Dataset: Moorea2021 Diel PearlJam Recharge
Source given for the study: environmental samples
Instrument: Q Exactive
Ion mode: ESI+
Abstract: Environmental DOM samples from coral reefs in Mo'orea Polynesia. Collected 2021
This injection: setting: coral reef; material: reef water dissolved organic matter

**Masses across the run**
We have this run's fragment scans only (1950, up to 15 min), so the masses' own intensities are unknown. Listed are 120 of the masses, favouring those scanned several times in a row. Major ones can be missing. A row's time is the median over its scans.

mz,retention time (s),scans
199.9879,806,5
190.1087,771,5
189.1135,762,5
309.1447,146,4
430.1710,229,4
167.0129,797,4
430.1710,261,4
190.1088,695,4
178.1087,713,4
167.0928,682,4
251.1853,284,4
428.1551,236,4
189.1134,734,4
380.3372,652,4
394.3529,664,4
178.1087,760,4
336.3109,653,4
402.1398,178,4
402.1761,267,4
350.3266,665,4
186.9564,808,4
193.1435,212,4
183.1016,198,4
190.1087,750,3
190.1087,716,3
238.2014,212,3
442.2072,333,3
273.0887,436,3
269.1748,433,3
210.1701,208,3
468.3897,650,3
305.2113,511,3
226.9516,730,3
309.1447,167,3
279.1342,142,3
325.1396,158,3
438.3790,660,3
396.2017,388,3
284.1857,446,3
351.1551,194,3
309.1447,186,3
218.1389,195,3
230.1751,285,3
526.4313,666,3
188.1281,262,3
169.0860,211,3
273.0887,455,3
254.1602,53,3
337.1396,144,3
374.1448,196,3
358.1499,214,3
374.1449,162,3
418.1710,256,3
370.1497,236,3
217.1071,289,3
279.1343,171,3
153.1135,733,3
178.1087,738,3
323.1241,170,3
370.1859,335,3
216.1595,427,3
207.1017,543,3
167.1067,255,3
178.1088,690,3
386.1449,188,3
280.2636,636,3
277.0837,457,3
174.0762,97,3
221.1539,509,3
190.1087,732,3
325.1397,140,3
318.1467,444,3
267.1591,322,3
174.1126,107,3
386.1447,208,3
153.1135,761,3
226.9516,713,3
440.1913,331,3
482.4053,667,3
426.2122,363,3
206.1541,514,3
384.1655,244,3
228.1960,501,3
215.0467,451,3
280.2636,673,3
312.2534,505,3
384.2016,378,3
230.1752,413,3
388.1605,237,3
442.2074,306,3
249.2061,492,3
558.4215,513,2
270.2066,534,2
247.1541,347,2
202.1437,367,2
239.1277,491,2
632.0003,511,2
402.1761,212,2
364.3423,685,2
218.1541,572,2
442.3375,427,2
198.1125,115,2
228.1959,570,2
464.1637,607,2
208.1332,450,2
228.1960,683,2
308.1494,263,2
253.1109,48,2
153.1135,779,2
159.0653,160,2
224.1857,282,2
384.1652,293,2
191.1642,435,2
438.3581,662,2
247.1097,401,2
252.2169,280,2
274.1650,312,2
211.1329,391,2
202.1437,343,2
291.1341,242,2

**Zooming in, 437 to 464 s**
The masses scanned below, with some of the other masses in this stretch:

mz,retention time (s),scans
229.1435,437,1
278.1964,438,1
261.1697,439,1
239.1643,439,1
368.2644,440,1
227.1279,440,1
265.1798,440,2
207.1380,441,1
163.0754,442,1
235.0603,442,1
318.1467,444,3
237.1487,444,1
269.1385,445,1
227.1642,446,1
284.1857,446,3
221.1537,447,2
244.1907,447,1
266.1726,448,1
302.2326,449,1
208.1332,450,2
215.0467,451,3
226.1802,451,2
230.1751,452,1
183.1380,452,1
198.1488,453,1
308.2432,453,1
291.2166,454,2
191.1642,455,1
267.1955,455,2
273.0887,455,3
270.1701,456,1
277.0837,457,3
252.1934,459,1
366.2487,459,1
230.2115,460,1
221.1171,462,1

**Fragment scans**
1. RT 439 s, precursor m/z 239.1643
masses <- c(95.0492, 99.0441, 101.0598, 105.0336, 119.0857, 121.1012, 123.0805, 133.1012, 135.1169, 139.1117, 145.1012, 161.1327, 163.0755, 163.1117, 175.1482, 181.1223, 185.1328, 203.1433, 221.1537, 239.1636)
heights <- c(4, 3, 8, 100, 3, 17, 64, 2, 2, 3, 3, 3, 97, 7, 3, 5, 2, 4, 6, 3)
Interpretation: The ion is C14H23O3+. Confidence 1.00.
Peaks:
  101.0598 = C5H9O2+
  105.0336 = C7H5O+
  121.1012 = C9H13+
  123.0805 = C8H11O+
  163.1117 = C11H15O+ (loss of C3H8O2)
  181.1223 = C11H17O2+ (loss of C3H6O)
  221.1537 = C14H21O2+ (loss of H2O)
  239.1636 = precursor

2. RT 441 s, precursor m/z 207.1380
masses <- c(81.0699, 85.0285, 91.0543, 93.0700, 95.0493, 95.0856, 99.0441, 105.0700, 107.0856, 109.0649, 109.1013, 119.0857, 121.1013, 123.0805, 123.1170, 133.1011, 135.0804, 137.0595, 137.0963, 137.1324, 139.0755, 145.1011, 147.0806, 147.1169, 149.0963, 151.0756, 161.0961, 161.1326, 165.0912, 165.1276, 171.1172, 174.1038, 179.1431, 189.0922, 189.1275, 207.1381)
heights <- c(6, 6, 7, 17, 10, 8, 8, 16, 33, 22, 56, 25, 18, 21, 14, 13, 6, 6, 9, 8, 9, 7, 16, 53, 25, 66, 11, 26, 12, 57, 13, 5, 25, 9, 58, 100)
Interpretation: The ion is C13H19O2+. Confidence 1.00.
Peaks:
  81.0699 = C6H9+
  85.0285 = C4H5O2+
  91.0543 = C7H7+
  93.0700 = C7H9+
  95.0493 = C6H7O+
  95.0856 = C7H11+
  99.0441 = C5H7O2+
  105.0700 = C8H9+
  107.0856 = C8H11+
  109.0649 = C7H9O+ (loss of C6H10O)
  109.1013 = C8H13+ (loss of C5H6O2)
  119.0857 = C9H11+ (loss of C4H8O2)
  121.1013 = C9H13+ (loss of C4H6O2)
  123.0805 = C8H11O+ (loss of C5H8O)
  123.1170 = C9H15+ (loss of C4H4O2)
  133.1011 = C10H13+ (loss of C3H6O2)
  135.0804 = C9H11O+ (loss of C4H8O)
  137.0595 = C8H9O2+ (loss of C5H10)
  137.0963 = C9H13O+ (loss of C4H6O)
  137.1324 = C10H17+ (loss of C3H2O2)
  139.0755 = C8H11O2+ (loss of C5H8)
  145.1011 = C11H13+ (loss of C2H6O2)
  147.0806 = C10H11O+ (loss of C3H8O)
  147.1169 = C11H15+ (loss of C2H4O2)
  149.0963 = C10H13O+ (loss of C3H6O)
  151.0756 = C9H11O2+ (loss of C4H8)
  161.0961 = C11H13O+ (loss of C2H6O)
  161.1326 = C12H17+ (loss of CH2O2)
  165.0912 = C10H13O2+ (loss of C3H6)
  165.1276 = C11H17O+ (loss of C2H2O)
  171.1172 = C13H15+ (loss of 2 H2O)
  179.1431 = C12H19O+ (loss of CO)
  189.1275 = C13H17O+ (loss of H2O)
  207.1381 = precursor

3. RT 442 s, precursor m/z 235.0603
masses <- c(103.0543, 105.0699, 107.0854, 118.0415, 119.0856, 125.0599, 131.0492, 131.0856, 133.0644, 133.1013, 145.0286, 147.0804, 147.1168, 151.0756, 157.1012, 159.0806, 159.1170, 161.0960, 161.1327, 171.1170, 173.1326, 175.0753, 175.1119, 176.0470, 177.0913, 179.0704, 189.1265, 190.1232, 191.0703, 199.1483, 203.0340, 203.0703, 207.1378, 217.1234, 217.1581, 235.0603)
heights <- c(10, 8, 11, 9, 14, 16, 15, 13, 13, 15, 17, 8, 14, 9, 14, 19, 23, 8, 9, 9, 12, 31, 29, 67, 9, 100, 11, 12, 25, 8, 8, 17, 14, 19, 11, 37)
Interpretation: The ion is C12H11O5+. Confidence 1.00.
Peaks:
  103.0543 = C8H7+
  105.0699 = C8H9+
  119.0856 = C9H11+
  131.0492 = C9H7O+
  133.0644 = C9H9O+
  145.0286 = C9H5O2+ (loss of C3H6O3)
  147.0804 = C10H11O+ (loss of C2O4)
  151.0756 = C9H11O2+ (loss of C3O3)
  176.0470 = C10H8O3+•
  179.0704 = C10H11O3+ (loss of C2O2)
  191.0703 = C11H11O3+ (loss of CO2)
  203.0340 = C11H7O4+ (loss of CH4O)
  235.0603 = precursor

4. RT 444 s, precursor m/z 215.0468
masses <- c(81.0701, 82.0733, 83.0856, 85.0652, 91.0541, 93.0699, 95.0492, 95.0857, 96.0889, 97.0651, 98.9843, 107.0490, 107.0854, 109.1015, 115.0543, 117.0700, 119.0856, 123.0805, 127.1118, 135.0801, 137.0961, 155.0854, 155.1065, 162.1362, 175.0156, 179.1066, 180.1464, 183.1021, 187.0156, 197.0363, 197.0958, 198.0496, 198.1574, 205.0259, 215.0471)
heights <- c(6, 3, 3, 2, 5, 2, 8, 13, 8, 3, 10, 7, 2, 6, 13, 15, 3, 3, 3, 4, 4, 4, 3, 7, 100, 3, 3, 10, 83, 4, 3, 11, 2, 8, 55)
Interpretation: C9H12O4P+; most likely C9H11O4P as [M+H]+. No structure assigned. Confidence 0.89.
Peaks:
  81.0701 = C6H9+
  91.0541 = C7H7+
  95.0492 = C6H7O+
  95.0857 = C7H11+
  98.9843 = H4O4P+
  107.0490 = C7H7O+
  115.0543 = C9H7+
  117.0700 = C9H9+ (loss of H3PO4)
  135.0801 = C9H11O+ (loss of HPO3)
  175.0156 = C6H8O4P+ (loss of C3H4)
  187.0156 = C7H8O4P+ (loss of C2H4)
  197.0363 = C9H10O3P+ (loss of H2O)
  215.0471 = precursor

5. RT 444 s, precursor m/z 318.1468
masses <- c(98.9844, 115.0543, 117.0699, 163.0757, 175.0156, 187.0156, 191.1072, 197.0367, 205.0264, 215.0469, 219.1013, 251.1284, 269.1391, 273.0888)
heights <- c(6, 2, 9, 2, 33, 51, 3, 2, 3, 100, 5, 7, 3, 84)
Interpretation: Losses from the precursor: C2H7N to 273.0888. Formula candidates: C14H25NO5P+ 0.65. Top candidate: [M+H]+ of C14H24NO5P. Under C14H25NO5P+: assigned ions: 273.0888 C12H18O5P+, 215.0469 C9H12O4P+, 187.0156 C7H8O4P+, 175.0156 C6H8O4P+, 117.0699 C9H9+, 98.9844 H4O4P+. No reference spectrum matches.

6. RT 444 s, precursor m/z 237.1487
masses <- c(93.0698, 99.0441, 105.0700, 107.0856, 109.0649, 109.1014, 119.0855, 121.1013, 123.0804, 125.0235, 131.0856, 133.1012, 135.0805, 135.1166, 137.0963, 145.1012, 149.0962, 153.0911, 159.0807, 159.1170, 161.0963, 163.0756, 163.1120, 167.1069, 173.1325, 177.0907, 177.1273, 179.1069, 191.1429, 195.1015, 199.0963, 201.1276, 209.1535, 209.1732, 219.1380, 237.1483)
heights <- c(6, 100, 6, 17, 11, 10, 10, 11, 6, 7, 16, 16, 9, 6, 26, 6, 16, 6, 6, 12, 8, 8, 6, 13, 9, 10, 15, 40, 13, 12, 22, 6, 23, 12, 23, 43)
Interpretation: The ion is C14H21O3+. Confidence 1.00.
Peaks:
  93.0698 = C7H9+
  99.0441 = C5H7O2+
  105.0700 = C8H9+
  107.0856 = C8H11+
  109.0649 = C7H9O+
  109.1014 = C8H13+
  119.0855 = C9H11+
  121.1013 = C9H13+
  123.0804 = C8H11O+
  125.0235 = C6H5O3+
  131.0856 = C10H11+
  133.1012 = C10H13+
  135.0805 = C9H11O+
  135.1166 = C10H15+
  137.0963 = C9H13O+
  145.1012 = C11H13+ (loss of C3H8O3)
  149.0962 = C10H13O+ (loss of C4H8O2)
  153.0911 = C9H13O2+ (loss of C5H8O)
  159.0807 = C11H11O+
  159.1170 = C12H15+ (loss of C2H6O3)
  161.0963 = C11H13O+ (loss of C3H8O2)
  163.0756 = C10H11O2+ (loss of C4H10O)
  163.1120 = C11H15O+ (loss of C3H6O2)
  167.1069 = C10H15O2+ (loss of C4H6O)
  173.1325 = C13H17+ (loss of CH2O2 + H2O)
  177.0907 = C11H13O2+ (loss of C3H8O)
  177.1273 = C12H17O+ (loss of C2H4O2)
  179.1069 = C11H15O2+ (loss of C3H6O)
  191.1429 = C13H19O+ (loss of CH2O2)
  195.1015 = C11H15O3+ (loss of C3H6)
  201.1276 = C14H17O+ (loss of 2 H2O)
  209.1535 = C13H21O2+ (loss of CO)
  219.1380 = C14H19O2+ (loss of H2O)
  237.1483 = precursor

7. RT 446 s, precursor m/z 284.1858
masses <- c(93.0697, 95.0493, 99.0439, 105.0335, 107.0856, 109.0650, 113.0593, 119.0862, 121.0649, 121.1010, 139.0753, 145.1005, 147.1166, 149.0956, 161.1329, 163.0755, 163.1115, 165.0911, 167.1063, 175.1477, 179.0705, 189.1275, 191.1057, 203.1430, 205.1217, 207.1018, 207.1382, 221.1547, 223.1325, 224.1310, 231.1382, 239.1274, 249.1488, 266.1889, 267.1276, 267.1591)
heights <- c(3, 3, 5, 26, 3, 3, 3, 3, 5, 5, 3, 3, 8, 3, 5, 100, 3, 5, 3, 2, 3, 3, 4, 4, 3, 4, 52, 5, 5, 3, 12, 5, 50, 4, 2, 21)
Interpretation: C15H26NO4+; most likely C15H22O4 as [M+NH4]+. No structure assigned. Confidence 0.97.
Peaks:
  99.0439 = C5H7O2+
  105.0335 = C7H5O+
  121.0649 = C8H9O+
  121.1010 = C9H13+
  147.1166 = C11H15+
  161.1329 = C12H17+
  165.0911 = C10H13O2+
  203.1430 = C14H19O+
  207.1018 = C12H15O3+
  207.1382 = C13H19O2+ (loss of C2H7NO2)
  221.1547 = C14H21O2+ (loss of CH5NO2)
  223.1325 = C13H19O3+ (loss of C2H7NO)
  231.1382 = C15H19O2+ (loss of 2 H2O + NH3)
  239.1274 = C13H19O4+ (loss of C2H7N)
  249.1488 = C15H21O3+ (loss of H2O + NH3)
  267.1591 = C15H23O4+ (loss of NH3)

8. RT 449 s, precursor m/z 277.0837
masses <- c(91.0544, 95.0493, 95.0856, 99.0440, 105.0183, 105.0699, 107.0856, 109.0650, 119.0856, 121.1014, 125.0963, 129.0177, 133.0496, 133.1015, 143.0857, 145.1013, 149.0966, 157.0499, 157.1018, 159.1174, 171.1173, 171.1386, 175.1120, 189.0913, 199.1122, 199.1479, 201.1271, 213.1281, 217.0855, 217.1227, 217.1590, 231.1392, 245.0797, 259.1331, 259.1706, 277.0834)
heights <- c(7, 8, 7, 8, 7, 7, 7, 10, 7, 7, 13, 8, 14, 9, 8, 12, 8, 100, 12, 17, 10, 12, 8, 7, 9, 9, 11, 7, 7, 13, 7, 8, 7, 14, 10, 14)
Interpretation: By mass alone: 157.1018 C12H13+, 157.0499 C7H9O4+, 149.0966 C10H13O+, 143.0857 C11H11+, 133.1015 C10H13+, 133.0496 C5H9O4+, 125.0963 C8H13O+, 121.1014 C9H13+, 119.0856 C9H11+, 109.0650 C7H9O+, 107.0856 C8H11+, 105.0699 C8H9+, 105.0183 C3H5O4+, 99.0440 C5H7O2+, 95.0856 C7H11+, 95.0493 C6H7O+, 91.0544 C7H7+. Formula candidates: C11H18O6P+ 0.33. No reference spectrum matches.

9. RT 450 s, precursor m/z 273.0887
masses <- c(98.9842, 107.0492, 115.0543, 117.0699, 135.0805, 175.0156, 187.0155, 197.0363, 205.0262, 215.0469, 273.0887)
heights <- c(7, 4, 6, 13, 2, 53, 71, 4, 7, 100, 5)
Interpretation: Tentative composition C12H18O5P+. Confidence 0.78.
Peaks:
  98.9842 = H4O4P+
  107.0492 = C7H7O+
  115.0543 = C9H7+
  117.0699 = C9H9+
  175.0156 = C6H8O4P+ (loss of C6H10O)
  187.0155 = C7H8O4P+ (loss of C5H10O)
  205.0262 = C7H10O5P+ (loss of C5H8)
  215.0469 = C9H12O4P+ (loss of C3H6O)
  273.0887 = precursor

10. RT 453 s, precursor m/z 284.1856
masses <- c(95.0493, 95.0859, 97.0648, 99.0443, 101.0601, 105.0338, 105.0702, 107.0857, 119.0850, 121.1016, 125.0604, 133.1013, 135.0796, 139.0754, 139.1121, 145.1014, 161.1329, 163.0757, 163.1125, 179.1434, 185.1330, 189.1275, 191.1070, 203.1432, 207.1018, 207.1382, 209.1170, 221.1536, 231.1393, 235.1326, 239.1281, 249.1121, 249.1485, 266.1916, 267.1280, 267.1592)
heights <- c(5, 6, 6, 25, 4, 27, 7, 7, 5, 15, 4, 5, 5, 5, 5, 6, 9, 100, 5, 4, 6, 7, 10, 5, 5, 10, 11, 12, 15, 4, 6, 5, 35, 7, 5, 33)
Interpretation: C15H26NO4+; most likely C15H22O4 as [M+NH4]+. No structure assigned. Confidence 0.95.
Peaks:
  95.0493 = C6H7O+
  95.0859 = C7H11+
  97.0648 = C6H9O+
  99.0443 = C5H7O2+
  101.0601 = C5H9O2+
  105.0338 = C7H5O+
  105.0702 = C8H9+
  107.0857 = C8H11+
  119.0850 = C9H11+
  121.1016 = C9H13+
  125.0604 = C7H9O2+
  133.1013 = C10H13+
  135.0796 = C9H11O+
  139.0754 = C8H11O2+
  139.1121 = C9H15O+
  145.1014 = C11H13+
  161.1329 = C12H17+
  163.1125 = C11H15O+
  179.1434 = C12H19O+
  185.1330 = C14H17+
  189.1275 = C13H17O+
  191.1070 = C12H15O2+
  203.1432 = C14H19O+
  207.1018 = C12H15O3+
  207.1382 = C13H19O2+ (loss of C2H7NO2)
  209.1170 = C12H17O3+ (loss of C3H9NO)
  221.1536 = C14H21O2+ (loss of CH5NO2)
  235.1326 = C14H19O3+
  239.1281 = C13H19O4+ (loss of C2H7N)
  249.1485 = C15H21O3+ (loss of H2O + NH3)
  267.1592 = C15H23O4+ (loss of NH3)

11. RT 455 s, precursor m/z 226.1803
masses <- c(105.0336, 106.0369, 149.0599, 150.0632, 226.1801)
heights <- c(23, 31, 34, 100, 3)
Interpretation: The ion is C13H24NO2+. A better scan would help confirm this. Some main peaks are unassigned, so the spectrum may be mixed.

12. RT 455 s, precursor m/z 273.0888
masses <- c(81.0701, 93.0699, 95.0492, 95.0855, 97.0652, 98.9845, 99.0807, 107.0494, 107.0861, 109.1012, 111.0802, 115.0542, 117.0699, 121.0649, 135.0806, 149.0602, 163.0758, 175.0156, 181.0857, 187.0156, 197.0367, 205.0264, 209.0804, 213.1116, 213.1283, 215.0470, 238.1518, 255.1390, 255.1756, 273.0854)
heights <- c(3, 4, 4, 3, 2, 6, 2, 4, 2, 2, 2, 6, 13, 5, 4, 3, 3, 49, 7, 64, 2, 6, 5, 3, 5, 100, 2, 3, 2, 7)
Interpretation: Tentative composition C12H18O5P+. Confidence 0.78.
Peaks:
  93.0699 = C7H9+
  98.9845 = H4O4P+
  107.0494 = C7H7O+
  115.0542 = C9H7+
  117.0699 = C9H9+
  121.0649 = C8H9O+
  175.0156 = C6H8O4P+ (loss of C6H10O)
  187.0156 = C7H8O4P+ (loss of C5H10O)
  205.0264 = C7H10O5P+ (loss of C5H8)
  215.0470 = C9H12O4P+ (loss of C3H6O)

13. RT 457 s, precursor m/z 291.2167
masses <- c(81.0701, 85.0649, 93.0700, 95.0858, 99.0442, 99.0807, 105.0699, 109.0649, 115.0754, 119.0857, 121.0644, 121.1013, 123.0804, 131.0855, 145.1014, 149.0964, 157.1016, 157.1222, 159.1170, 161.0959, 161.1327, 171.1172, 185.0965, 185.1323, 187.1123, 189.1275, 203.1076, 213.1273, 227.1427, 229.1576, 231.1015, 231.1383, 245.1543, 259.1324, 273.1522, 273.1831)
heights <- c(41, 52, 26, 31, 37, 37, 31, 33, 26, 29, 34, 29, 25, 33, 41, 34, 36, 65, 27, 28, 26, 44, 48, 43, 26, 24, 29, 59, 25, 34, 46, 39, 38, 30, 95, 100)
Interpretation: The ion is C15H31O5+. A better scan would help confirm this.

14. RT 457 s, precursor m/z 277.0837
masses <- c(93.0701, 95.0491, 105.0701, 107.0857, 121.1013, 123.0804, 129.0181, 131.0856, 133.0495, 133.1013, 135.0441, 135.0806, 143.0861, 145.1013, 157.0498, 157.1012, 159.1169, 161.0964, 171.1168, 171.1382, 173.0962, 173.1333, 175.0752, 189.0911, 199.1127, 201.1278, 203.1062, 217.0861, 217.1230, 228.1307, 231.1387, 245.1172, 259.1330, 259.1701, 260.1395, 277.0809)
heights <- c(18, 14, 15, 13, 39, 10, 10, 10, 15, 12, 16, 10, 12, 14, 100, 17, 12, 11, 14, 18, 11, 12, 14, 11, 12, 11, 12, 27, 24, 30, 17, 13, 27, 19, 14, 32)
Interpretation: C13H18KO4+; most likely C13H18O4 as [M+K]+. No structure assigned. Another ion of the same compound would help confirm this. Confidence 0.78.
Peaks:
  93.0701 = C7H9+
  95.0491 = C6H7O+
  105.0701 = C8H9+
  107.0857 = C8H11+
  121.1013 = C9H13+
  123.0804 = C8H11O+
  129.0181 = C5H5O4+
  131.0856 = C10H11+
  133.0495 = C5H9O4+
  133.1013 = C10H13+
  135.0441 = C8H7O2+
  135.0806 = C9H11O+
  143.0861 = C11H11+
  145.1013 = C11H13+
  157.0498 = C7H9O4+
  157.1012 = C12H13+
  159.1169 = C12H15+
  161.0964 = C11H13O+
  173.0962 = C12H13O+
  175.0752 = C11H11O2+
  189.0911 = C12H13O2+
  203.1062 = C13H15O2+
  277.0809 = precursor

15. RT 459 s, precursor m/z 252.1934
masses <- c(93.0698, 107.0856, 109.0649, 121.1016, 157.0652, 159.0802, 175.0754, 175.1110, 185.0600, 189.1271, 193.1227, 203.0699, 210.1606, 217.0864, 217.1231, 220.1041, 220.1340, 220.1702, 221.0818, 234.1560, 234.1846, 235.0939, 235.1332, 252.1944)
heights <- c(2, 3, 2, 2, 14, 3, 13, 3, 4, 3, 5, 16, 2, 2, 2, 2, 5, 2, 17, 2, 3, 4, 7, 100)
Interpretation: The ion is C13H27NNaO2+. Another ion of the same compound would help confirm this.

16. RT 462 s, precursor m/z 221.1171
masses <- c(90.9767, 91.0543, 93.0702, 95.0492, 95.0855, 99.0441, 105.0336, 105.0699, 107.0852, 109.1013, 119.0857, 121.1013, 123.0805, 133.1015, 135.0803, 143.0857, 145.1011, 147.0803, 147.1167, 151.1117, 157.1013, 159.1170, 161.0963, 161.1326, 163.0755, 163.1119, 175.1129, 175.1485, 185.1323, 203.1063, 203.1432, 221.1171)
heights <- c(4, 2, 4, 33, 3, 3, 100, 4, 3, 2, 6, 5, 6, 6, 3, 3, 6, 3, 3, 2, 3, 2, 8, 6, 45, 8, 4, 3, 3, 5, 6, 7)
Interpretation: The ion is C13H17O3+. Confidence 1.00.
Peaks:
  95.0492 = C6H7O+
  105.0336 = C7H5O+
  105.0699 = C8H9+
  119.0857 = C9H11+
  121.1013 = C9H13+
  123.0805 = C8H11O+ (loss of C5H6O2)
  133.1015 = C10H13+ (loss of C3H4O3)
  145.1011 = C11H13+ (loss of C2H4O3)
  161.0963 = C11H13O+ (loss of C2H4O2)
  163.0755 = C10H11O2+ (loss of C3H6O)
  163.1119 = C11H15O+ (loss of C2H2O2)
  175.1129 = C12H15O+ (loss of CH2O2)
  203.1063 = C13H15O2+ (loss of H2O)
  221.1171 = precursor

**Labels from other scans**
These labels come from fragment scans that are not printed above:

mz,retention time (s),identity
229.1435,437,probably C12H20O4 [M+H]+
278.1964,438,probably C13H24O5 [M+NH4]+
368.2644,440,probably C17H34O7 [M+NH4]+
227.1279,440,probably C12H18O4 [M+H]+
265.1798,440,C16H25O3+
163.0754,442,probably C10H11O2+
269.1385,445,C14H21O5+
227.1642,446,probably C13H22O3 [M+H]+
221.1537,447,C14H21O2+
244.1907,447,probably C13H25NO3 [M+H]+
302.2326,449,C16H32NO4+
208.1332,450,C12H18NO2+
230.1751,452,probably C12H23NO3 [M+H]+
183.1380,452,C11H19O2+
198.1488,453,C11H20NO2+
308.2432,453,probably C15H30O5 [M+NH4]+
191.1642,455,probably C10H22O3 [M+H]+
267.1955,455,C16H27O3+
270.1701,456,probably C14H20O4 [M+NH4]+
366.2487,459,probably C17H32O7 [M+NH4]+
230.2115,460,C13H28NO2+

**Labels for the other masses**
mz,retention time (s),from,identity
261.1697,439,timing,probably [M+H]+ of the molecule that gives 278.1964 (C13H24O5)
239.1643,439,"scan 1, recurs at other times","C14H23O3+ (perhaps background, or a peak's tail)"
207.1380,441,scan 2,C13H19O2+
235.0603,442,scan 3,C12H11O5+
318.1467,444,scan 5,not assigned
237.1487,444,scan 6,C14H21O3+
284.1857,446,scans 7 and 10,probably C15H22O4 [M+NH4]+
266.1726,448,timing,probably [M+Na]+ of the molecule that gives 244.1907 (C13H25NO3)
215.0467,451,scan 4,probably C9H11O4P [M+H]+
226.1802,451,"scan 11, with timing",probably [M+H-H2O]+ of the molecule that gives 244.1907 (C13H25NO3)
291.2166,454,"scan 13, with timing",probably [M+H]+ of the molecule that gives 308.2432 (C15H30O5)
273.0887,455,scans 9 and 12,tentatively C12H18O5P+
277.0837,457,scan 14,probably C13H18O4 [M+K]+
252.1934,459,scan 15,probably C13H27NNaO2+
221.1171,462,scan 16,C13H17O3+

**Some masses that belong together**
- At 438 s, 2 masses probably come from one molecule, C13H24O5: 278.1964 [M+NH4]+ and 261.1697 [M+H]+.
- At 447 s, 3 masses probably come from one molecule, C13H25NO3: 244.1907 [M+H]+, 266.1726 [M+Na]+ and 226.1802 [M+H-H2O]+.
- At 453 s, 2 masses probably come from one molecule, C15H30O5: 308.2432 [M+NH4]+ and 291.2166 [M+H]+.